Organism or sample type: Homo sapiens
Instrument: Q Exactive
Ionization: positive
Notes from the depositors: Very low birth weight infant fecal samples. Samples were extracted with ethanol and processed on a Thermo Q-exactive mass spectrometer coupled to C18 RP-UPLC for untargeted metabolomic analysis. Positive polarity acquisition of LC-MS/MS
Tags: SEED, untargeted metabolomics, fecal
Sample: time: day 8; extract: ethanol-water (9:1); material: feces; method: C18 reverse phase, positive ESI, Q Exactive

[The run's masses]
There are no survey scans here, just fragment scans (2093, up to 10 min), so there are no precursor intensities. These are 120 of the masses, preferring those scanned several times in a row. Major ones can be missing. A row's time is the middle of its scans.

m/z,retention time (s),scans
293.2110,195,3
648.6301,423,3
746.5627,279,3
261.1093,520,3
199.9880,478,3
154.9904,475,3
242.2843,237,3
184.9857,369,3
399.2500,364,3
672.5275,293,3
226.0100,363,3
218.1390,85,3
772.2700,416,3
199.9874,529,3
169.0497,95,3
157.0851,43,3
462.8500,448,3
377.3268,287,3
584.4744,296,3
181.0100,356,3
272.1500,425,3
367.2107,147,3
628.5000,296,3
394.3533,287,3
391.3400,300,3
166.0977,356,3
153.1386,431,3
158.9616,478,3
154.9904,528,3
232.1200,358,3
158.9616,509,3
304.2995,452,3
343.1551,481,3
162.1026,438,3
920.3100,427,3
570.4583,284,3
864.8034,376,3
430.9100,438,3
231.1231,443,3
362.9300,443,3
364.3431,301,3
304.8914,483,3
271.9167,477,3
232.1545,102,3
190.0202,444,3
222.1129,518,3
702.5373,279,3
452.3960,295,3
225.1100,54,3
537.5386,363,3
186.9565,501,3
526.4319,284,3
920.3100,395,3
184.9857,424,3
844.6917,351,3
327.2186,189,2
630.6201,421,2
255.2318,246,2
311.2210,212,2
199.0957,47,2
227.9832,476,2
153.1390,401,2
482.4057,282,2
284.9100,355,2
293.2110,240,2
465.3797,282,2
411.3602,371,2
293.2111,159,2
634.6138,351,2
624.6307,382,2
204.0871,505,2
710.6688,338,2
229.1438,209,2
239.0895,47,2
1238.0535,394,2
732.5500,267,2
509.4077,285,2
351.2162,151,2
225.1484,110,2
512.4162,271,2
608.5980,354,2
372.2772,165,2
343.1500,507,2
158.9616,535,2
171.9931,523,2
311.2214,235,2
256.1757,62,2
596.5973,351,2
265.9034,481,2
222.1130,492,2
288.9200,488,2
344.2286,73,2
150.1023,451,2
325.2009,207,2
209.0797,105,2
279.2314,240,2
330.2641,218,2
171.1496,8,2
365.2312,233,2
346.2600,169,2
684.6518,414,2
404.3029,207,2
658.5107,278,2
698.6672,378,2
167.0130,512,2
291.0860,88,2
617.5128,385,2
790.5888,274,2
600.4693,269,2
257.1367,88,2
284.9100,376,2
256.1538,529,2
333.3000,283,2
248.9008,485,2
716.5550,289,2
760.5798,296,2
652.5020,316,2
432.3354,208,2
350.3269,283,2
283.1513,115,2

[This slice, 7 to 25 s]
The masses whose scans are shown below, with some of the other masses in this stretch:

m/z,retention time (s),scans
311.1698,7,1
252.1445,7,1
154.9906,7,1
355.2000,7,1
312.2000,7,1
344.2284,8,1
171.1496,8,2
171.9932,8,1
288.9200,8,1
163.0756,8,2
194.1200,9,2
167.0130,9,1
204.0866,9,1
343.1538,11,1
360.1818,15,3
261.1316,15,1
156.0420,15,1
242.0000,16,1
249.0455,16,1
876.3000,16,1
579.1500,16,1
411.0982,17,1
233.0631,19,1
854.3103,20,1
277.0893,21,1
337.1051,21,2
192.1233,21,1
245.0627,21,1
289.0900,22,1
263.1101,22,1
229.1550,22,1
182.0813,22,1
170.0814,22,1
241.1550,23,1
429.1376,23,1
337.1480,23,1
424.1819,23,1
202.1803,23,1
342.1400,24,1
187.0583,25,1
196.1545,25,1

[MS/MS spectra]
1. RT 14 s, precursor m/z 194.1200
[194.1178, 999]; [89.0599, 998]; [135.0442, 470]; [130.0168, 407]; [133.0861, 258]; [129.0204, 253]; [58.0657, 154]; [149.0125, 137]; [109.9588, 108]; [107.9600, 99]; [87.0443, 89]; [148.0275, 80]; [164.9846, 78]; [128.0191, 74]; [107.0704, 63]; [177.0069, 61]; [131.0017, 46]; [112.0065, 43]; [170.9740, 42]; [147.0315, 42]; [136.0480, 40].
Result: Low-mass fragments fit 89.0599 C4H9O2+, 58.0657 C3H8N+. Formula: undetermined. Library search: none.

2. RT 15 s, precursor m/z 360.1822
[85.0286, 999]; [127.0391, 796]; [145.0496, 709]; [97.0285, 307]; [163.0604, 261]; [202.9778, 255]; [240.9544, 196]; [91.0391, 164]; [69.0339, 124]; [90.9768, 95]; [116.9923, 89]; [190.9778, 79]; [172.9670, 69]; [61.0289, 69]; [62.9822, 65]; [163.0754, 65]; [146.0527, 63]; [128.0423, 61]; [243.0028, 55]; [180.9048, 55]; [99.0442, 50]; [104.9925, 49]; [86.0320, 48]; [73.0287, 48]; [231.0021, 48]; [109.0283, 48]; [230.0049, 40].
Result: [M+NH4]+ of C20H22O5; a weak lead is Di(propylene glycol) dibenzoate, CC(COCC(C)OC(=O)c1ccccc1)OC(=O)c1ccccc1 or something close to it. A better scan would help confirm this.
Structure candidates for C20H22O5 [M+NH4]+, most likely first:
- Di(propylene glycol) dibenzoate, CC(COCC(C)OC(=O)c1ccccc1)OC(=O)c1ccccc1 (29%)
- 2-(2-benzoyloxypropoxy)propyl benzoate, CC(COC(=O)c1ccccc1)OCC(C)OC(=O)c1ccccc1 (15%)
- 2-(1-benzoyloxypropan-2-yloxy)propyl benzoate, CC(COC(=O)c1ccccc1)OC(C)COC(=O)c1ccccc1 (8%)
- 3-(3-benzoyloxypropoxy)propyl benzoate, O=C(OCCCOCCCOC(=O)c1ccccc1)c1ccccc1 (4%)
- not listed (44%)
Annotated peaks:
- 163.0754 = C10H11O2+
- 163.0604 = C6H11O5+
- 145.0496 = C6H9O4+
- 127.0391 = C6H7O3+
- 109.0283 = C6H5O2+
- 99.0442 = C5H7O2+
- 97.0285 = C5H5O2+
- 91.0391 = C3H7O3+
- 85.0286 = C4H5O2+
- 73.0287 = C3H5O2+
- 69.0339 = C4H5O+
- 61.0289 = C2H5O2+

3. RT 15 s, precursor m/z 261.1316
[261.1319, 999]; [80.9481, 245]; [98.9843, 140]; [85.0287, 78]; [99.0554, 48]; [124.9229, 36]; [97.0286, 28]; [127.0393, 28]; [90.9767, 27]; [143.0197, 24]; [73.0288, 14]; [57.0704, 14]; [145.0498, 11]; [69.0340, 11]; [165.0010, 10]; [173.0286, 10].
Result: Ion formula C10H22NaO6+; adduct and structure open. Another ion of the same compound would help confirm this.

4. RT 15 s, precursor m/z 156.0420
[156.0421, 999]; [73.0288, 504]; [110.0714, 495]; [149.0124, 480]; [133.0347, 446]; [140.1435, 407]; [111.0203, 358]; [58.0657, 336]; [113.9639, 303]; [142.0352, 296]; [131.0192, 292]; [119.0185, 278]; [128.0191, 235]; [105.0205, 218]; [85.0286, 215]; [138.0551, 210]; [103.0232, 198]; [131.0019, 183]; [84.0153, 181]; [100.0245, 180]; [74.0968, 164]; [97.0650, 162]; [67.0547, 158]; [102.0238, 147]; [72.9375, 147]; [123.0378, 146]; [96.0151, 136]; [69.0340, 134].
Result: Neutral losses: CH3NO to 111.0203, H3PO4 to 58.0657. Low-mass fragments fit 85.0286 C4H5O2+, 73.0288 C3H5O2+, 58.0657 C3H8N+. Formula: undetermined. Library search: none.

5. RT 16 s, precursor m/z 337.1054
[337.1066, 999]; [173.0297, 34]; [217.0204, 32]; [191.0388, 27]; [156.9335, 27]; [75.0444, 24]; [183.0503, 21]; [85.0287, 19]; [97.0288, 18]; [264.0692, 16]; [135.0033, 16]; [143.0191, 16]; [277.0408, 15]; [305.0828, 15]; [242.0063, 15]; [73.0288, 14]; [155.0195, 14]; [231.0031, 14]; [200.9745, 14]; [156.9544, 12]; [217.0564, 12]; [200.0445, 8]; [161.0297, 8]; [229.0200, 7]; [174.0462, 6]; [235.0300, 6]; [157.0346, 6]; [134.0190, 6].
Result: Tentative composition C18H18NaO5+. Another ion of the same compound would help confirm this.

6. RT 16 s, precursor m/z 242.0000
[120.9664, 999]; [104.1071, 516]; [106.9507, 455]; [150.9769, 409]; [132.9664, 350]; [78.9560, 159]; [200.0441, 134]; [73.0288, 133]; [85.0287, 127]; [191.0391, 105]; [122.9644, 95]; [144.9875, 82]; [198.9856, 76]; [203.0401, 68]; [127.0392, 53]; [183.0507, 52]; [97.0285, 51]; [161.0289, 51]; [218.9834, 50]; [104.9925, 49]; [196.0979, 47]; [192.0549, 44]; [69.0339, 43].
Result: Likely inorganic or metal-containing ion. A better scan would help confirm this.

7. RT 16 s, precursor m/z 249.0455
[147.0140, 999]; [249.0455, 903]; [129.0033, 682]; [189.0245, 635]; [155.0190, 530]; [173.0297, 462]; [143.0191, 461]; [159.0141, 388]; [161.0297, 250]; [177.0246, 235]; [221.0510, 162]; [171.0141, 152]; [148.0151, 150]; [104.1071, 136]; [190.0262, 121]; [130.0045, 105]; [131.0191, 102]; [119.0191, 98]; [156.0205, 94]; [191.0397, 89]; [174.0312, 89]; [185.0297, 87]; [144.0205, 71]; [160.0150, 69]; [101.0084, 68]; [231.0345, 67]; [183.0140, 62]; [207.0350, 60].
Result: Neutral losses: CO to 221.0510, C2H4O2 to 189.0245. Formula: undetermined. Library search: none.

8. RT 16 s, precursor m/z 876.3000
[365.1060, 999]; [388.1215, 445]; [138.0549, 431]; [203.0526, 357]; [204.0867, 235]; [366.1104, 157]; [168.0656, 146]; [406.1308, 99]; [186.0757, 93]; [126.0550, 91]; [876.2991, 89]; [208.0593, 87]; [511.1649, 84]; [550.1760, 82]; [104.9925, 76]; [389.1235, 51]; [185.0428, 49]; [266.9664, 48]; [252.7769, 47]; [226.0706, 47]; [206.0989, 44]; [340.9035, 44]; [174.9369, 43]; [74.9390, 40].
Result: Ion C32H55NNaO25+, likely [M+Na]+ of C32H55NO25; structure open. A better scan would help confirm this.
Structure candidates for C32H55NO25 [M+Na]+, most likely first:
- Lacto-N-fucopentaose-2, CC(=O)NC1C(OC2C(O)C(CO)OC(OC(C(O)CO)C(O)C(O)C=O)C2O)OC(CO)C(OC2OC(C)C(O)C(O)C2O)C1OC1OC(CO)C(O)C(O)C1O (7%)
- CC(=O)NC1C(OC2C(O)C(CO)OC(OC3C(CO)OC(OC4OC(C)C(O)C(O)C4O)C(O)C3O)C2O)OC(CO)C(O)C1OC1OC(CO)C(O)C(O)C1O (6%)
- CC(=O)NC1C(OC2C(O)C(CO)OC(OC3C(C)OC(OC4C(O)C(O)OC(CO)C4O)C(O)C3O)C2O)OC(CO)C(O)C1OC1OC(CO)C(O)C(O)C1O (4%)
- CC(=O)NC1C(OC2C(O)C(CO)OC(OC3C(CO)OC(O)C(O)C3O)C2O)OC(CO)C(OC2OC(C)C(O)C(O)C2O)C1OC1OC(CO)C(O)C(O)C1O (4%)
- CC(=O)NC1C(O)OC(CO)C(OC2OC(CO)C(O)C(O)C2O)C1OC1OC(CO)C(OC2OC(COC3OC(C)C(O)C(O)C3O)C(O)C(O)C2O)C(O)C1O (3%)
- not listed (76%)
Annotated peaks:
- 876.2991 = C32H55NNaO25+ precursor
- 388.1215 = C14H23NNaO10+
- 226.0706 = C10H12NO5+
- 204.0867 = C8H14NO5+
- 203.0526 = C6H12NaO6+
- 186.0757 = C8H12NO4+
- 185.0428 = C6H10NaO5+
- 168.0656 = C8H10NO3+
- 138.0549 = C7H8NO2+
- 126.0550 = C6H8NO2+

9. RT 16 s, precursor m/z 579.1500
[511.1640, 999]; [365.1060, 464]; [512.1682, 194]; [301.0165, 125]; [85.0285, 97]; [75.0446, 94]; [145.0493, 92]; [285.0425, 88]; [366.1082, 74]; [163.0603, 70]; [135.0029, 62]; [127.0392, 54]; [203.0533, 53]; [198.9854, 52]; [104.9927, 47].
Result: Low-mass fragments fit 85.0285 C4H5O2+, 75.0446 C3H7O2+. Formula: undetermined. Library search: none.

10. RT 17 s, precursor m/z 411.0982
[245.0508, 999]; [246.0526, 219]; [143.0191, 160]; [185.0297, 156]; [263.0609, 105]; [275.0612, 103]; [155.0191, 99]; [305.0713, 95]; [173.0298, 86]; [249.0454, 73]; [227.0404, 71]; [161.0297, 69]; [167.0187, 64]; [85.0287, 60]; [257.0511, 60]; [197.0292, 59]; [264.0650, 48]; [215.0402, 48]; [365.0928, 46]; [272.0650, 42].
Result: Low-mass fragments fit 85.0287 C4H5O2+. Formula candidates: C19H20N2NaO5S+, score 0.09; C16H19N4O7S+, score 0.09. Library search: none.

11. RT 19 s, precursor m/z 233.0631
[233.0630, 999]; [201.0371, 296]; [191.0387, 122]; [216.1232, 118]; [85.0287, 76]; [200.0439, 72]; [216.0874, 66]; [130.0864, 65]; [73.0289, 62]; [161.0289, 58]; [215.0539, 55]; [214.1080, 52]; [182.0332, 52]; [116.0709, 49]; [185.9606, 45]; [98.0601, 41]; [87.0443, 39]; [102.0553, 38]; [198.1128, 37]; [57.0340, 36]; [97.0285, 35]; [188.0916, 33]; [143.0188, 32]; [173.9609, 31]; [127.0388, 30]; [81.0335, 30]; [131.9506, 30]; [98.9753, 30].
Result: Ion C7H14NaO7+, likely [M+Na]+ of C7H14O7; structure open.

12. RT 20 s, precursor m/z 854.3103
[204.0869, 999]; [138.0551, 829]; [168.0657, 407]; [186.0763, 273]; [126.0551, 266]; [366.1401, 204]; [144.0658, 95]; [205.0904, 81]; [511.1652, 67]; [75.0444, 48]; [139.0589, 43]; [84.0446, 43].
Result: Ion C32H56NO25+, likely [M+H]+ of C32H55NO25; structure open.
Structure candidates for C32H55NO25 [M+H]+, most likely first:
- CC(=O)NC1C(OC2C(O)C(CO)OC(OC3C(CO)OC(O)C(O)C3O)C2O)OC(CO)C(OC2OC(C)C(O)C(O)C2O)C1OC1OC(CO)C(O)C(O)C1O (5%)
- Glycan LNFP III, CC(=O)NC1C(OC2C(O)C(CO)OC(OC3C(CO)OC(O)C(O)C3O)C2O)OC(CO)C(OC2OC(CO)C(O)C(O)C2O)C1OC1OC(C)C(O)C(O)C1O (5%)
- CC(=O)NC1C(OC2C(CO)OC(OC3C(CO)OC(O)C(O)C3O)C(O)C2O)OC(CO)C(OC2OC(CO)C(O)C(O)C2O)C1OC1OC(C)C(O)C(O)C1O (4%)
- Lacto-N-fucopentaose-2, CC(=O)NC1C(OC2C(O)C(CO)OC(OC(C(O)CO)C(O)C(O)C=O)C2O)OC(CO)C(OC2OC(C)C(O)C(O)C2O)C1OC1OC(CO)C(O)C(O)C1O (4%)
- not listed (82%)
Annotated peaks:
- 511.1652 = C20H31O15+
- 366.1401 = C14H24NO10+
- 204.0869 = C8H14NO5+
- 186.0763 = C8H12NO4+
- 168.0657 = C8H10NO3+
- 144.0658 = C6H10NO3+
- 138.0551 = C7H8NO2+
- 126.0551 = C6H8NO2+
- 84.0446 = C4H6NO+
- 75.0444 = C3H7O2+

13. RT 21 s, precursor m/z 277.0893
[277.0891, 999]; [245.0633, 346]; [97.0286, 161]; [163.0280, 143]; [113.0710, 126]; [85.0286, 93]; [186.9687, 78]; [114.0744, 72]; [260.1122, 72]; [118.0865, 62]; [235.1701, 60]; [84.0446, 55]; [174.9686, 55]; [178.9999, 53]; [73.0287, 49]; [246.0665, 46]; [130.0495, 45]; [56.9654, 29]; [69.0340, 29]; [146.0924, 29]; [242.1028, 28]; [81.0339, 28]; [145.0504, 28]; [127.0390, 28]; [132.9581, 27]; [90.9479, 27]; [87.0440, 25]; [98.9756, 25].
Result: Ion C9H18NaO8+, likely [M+Na]+ of C9H18O8; structure open.

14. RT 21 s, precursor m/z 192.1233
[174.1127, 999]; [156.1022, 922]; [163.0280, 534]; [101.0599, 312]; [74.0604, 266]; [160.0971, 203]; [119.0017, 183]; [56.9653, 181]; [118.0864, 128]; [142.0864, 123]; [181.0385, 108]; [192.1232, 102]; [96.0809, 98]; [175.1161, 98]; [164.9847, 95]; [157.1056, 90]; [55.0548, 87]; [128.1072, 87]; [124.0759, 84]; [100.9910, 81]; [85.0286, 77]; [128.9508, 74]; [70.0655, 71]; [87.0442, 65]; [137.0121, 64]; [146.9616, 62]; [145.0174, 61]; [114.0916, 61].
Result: Ion C8H18NO4+, likely [M+H]+ of C8H17NO4; structure open.
Annotated peaks:
- 192.1232 = C8H18NO4+ precursor
- 174.1127 = C8H16NO3+
- 160.0971 = C7H14NO3+
- 156.1022 = C8H14NO2+
- 142.0864 = C7H12NO2+
- 128.1072 = C7H14NO+
- 124.0759 = C7H10NO+
- 118.0864 = C5H12NO2+
- 114.0916 = C6H12NO+
- 101.0599 = C5H9O2+
- 96.0809 = C6H10N+
- 87.0442 = C4H7O2+
- 85.0286 = C4H5O2+
- 74.0604 = C3H8NO+
- 70.0655 = C4H8N+
- 55.0548 = C4H7+

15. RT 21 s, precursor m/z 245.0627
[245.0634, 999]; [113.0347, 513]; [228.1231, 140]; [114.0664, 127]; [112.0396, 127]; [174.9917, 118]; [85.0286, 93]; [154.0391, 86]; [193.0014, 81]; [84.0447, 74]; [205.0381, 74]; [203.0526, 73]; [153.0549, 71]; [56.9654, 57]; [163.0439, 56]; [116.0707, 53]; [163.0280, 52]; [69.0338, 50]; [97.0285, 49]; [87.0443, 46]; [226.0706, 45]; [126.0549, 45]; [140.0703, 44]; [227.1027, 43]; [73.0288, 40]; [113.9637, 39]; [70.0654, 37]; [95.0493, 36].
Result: Tentative composition C8H14NaO7+. A better scan would help confirm this.

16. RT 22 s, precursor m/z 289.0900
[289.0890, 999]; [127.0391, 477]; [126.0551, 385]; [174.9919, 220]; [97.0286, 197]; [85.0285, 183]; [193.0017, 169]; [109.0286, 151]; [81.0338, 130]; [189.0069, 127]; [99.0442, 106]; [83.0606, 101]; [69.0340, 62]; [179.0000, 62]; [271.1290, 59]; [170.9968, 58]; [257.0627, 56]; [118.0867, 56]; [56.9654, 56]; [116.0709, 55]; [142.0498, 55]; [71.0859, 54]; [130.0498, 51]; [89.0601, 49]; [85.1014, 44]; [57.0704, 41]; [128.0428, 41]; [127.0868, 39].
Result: Tentative composition C10H18NaO8+. The call may need more than this one scan.
Annotated peaks:
- 289.0890 = C10H18NaO8+ precursor
- 257.0627 = C9H14NaO7+
- 127.0391 = C6H7O3+
- 109.0286 = C6H5O2+
- 99.0442 = C5H7O2+
- 97.0286 = C5H5O2+
- 89.0601 = C4H9O2+
- 85.1014 = C6H13+
- 85.0285 = C4H5O2+
- 81.0338 = C5H5O+
- 71.0859 = C5H11+
- 69.0340 = C4H5O+
- 57.0704 = C4H9+

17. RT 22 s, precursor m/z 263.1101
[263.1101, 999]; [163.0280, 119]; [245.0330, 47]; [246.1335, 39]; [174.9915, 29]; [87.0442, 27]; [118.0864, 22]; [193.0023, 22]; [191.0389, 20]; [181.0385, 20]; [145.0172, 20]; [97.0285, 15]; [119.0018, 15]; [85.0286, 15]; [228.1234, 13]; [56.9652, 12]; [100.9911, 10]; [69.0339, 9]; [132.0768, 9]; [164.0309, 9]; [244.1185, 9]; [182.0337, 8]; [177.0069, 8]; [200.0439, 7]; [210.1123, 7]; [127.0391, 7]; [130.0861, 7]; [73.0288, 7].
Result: Ion formula C9H20NaO7+; adduct and structure open. Another ion of the same compound would help confirm this.

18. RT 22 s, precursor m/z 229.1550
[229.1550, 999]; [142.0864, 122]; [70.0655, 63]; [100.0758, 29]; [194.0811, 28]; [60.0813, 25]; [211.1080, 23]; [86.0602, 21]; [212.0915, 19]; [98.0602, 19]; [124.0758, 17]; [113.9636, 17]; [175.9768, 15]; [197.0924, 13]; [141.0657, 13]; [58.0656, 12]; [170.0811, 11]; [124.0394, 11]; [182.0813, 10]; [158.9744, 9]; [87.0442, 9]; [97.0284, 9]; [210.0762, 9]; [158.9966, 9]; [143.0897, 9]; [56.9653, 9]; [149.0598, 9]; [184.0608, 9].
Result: Likely Tmap, CC(C(=O)N1CCCC1C(=O)[O-])[N+](C)(C)C (C11H21N2O3, [M]+).
Structure candidates for C11H20N2O3 [M]+, most likely first:
- Tmap, CC(C(=O)N1CCCC1C(=O)[O-])[N+](C)(C)C (75%)
- not listed (25%)
Annotated peaks:
- 229.1550 = C11H21N2O3+ precursor
- 170.0811 = C8H12NO3+
- 142.0864 = C7H12NO2+
- 141.0657 = C6H9N2O2+
- 124.0758 = C7H10NO+
- 124.0394 = C6H6NO2+
- 100.0758 = C5H10NO+
- 98.0602 = C5H8NO+
- 97.0284 = C5H5O2+
- 87.0442 = C4H7O2+
- 86.0602 = C4H8NO+
- 70.0655 = C4H8N+ pyrrolinium (proline/pyrrolidine immonium)
- 60.0813 = C3H10N+ protonated trimethylamine
- 58.0656 = C3H8N+

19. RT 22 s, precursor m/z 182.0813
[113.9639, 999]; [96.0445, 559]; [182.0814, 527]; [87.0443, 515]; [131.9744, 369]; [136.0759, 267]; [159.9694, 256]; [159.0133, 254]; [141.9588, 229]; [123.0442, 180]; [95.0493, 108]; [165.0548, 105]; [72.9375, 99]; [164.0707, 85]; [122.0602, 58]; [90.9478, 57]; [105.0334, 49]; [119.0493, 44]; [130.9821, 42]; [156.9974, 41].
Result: Tentative composition C9H12NO3+.

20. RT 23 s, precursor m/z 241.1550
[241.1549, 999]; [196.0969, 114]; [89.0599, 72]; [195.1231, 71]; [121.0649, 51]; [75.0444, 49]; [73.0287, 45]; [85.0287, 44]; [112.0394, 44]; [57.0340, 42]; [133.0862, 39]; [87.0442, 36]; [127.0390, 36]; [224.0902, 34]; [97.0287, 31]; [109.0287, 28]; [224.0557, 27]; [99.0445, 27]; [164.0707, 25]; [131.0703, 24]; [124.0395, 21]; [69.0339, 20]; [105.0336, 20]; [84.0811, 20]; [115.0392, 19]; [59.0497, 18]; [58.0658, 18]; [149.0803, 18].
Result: Neutral losses: C2H7N to 196.0969. Low-mass fragments fit 115.0392 C5H7O3+, 112.0394 C5H6NO2+, 89.0599 C4H9O2+, 87.0442 C4H7O2+, 85.0287 C4H5O2+, 84.0811 C5H10N+, 75.0444 C3H7O2+, 73.0287 C3H5O2+, 59.0497 C3H7O+, 58.0658 C3H8N+, 57.0340 C3H5O+. Formula: undetermined. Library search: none.

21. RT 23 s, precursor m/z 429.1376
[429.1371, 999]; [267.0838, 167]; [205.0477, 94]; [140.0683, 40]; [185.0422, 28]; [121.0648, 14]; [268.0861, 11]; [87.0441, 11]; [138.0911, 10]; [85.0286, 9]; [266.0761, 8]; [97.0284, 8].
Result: [M+Na]+ of C17H26O11; a weak lead is COc1cc(C(O)C(O)CO)cc(OC)c1OC1OC(CO)C(O)C(O)C1O or something close to it.
Annotated peaks:
- 429.1371 = C17H26NaO11+ precursor
- 267.0838 = C11H16NaO6+
- 205.0477 = C9H10NaO4+
- 185.0422 = C6H10NaO5+
- 121.0648 = C8H9O+
- 97.0284 = C5H5O2+
- 87.0441 = C4H7O2+
- 85.0286 = C4H5O2+

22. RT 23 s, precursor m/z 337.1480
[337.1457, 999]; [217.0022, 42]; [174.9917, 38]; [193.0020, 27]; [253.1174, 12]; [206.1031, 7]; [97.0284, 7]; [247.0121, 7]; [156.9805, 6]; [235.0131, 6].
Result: Ion formula C12H26NaO9+; adduct and structure open. Another ion of the same compound would help confirm this.

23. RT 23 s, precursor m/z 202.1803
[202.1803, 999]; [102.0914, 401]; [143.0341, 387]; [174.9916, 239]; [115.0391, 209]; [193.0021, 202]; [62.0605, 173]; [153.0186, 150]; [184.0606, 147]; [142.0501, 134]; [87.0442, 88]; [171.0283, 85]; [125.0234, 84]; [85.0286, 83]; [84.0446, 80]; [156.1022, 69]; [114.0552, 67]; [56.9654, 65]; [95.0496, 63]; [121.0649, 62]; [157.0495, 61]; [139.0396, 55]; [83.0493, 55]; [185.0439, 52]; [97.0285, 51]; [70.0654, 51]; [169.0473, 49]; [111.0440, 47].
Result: Ion formula C11H24NO2+; adduct and structure open.

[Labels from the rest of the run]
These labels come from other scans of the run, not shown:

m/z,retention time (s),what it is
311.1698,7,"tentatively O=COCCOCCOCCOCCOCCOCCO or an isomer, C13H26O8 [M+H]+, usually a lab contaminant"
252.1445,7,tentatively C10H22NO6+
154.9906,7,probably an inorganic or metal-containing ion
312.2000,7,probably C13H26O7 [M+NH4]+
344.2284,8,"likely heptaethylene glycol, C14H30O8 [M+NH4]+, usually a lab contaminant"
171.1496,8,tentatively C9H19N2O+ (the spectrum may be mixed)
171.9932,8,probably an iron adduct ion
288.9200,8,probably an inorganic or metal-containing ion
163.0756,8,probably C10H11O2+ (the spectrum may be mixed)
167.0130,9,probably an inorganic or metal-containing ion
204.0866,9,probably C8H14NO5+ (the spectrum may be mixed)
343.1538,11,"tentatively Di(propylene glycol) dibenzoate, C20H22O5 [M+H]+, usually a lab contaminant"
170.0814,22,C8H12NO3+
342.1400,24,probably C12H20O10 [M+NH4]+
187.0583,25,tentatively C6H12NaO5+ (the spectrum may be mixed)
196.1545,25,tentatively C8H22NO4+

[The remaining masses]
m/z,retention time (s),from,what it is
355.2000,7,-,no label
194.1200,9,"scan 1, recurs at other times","no label (perhaps background, or a peak's tail)"
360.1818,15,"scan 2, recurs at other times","tentatively Di(propylene glycol) dibenzoate or an isomer, C20H22O5 [M+NH4]+, usually a lab contaminant (perhaps background, or a peak's tail)"
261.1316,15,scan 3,probably C10H22NaO6+
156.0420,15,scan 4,no label
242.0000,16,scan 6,probably an inorganic or metal-containing ion
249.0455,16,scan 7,no label
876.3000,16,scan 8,probably C32H55NO25 [M+Na]+
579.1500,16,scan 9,no label
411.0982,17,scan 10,no label
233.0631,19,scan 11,probably C7H14O7 [M+Na]+
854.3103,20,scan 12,probably C32H55NO25 [M+H]+
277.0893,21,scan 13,probably C9H18O8 [M+Na]+
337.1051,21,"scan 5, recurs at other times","tentatively C18H18NaO5+ (perhaps background, or a peak's tail)"
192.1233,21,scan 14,probably C8H17NO4 [M+H]+
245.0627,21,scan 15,tentatively C8H14NaO7+
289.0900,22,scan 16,tentatively C10H18NaO8+
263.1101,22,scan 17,probably C9H20NaO7+
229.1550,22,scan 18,"likely Tmap, C11H21N2O3 [M]+"
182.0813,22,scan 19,tentatively C9H12NO3+
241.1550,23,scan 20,no label
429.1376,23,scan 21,"tentatively COc1cc(C(O)C(O)CO)cc(OC)c1OC1OC(CO)C(O)C(O)C1O or an isomer, C17H26O11 [M+Na]+"
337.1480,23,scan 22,probably C12H26NaO9+
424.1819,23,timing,probably [M+NH4]+ of the molecule that gives 429.1376 (C17H26O11)
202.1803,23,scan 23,probably C11H24NO2+

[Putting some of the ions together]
- At 23 s, 2 masses probably come from one molecule, tentatively COc1cc(C(O)C(O)CO)cc(OC)c1OC1OC(CO)C(O)C(O)C1O or an isomer (C17H26O11): 429.1376 [M+Na]+ and 424.1819 [M+NH4]+.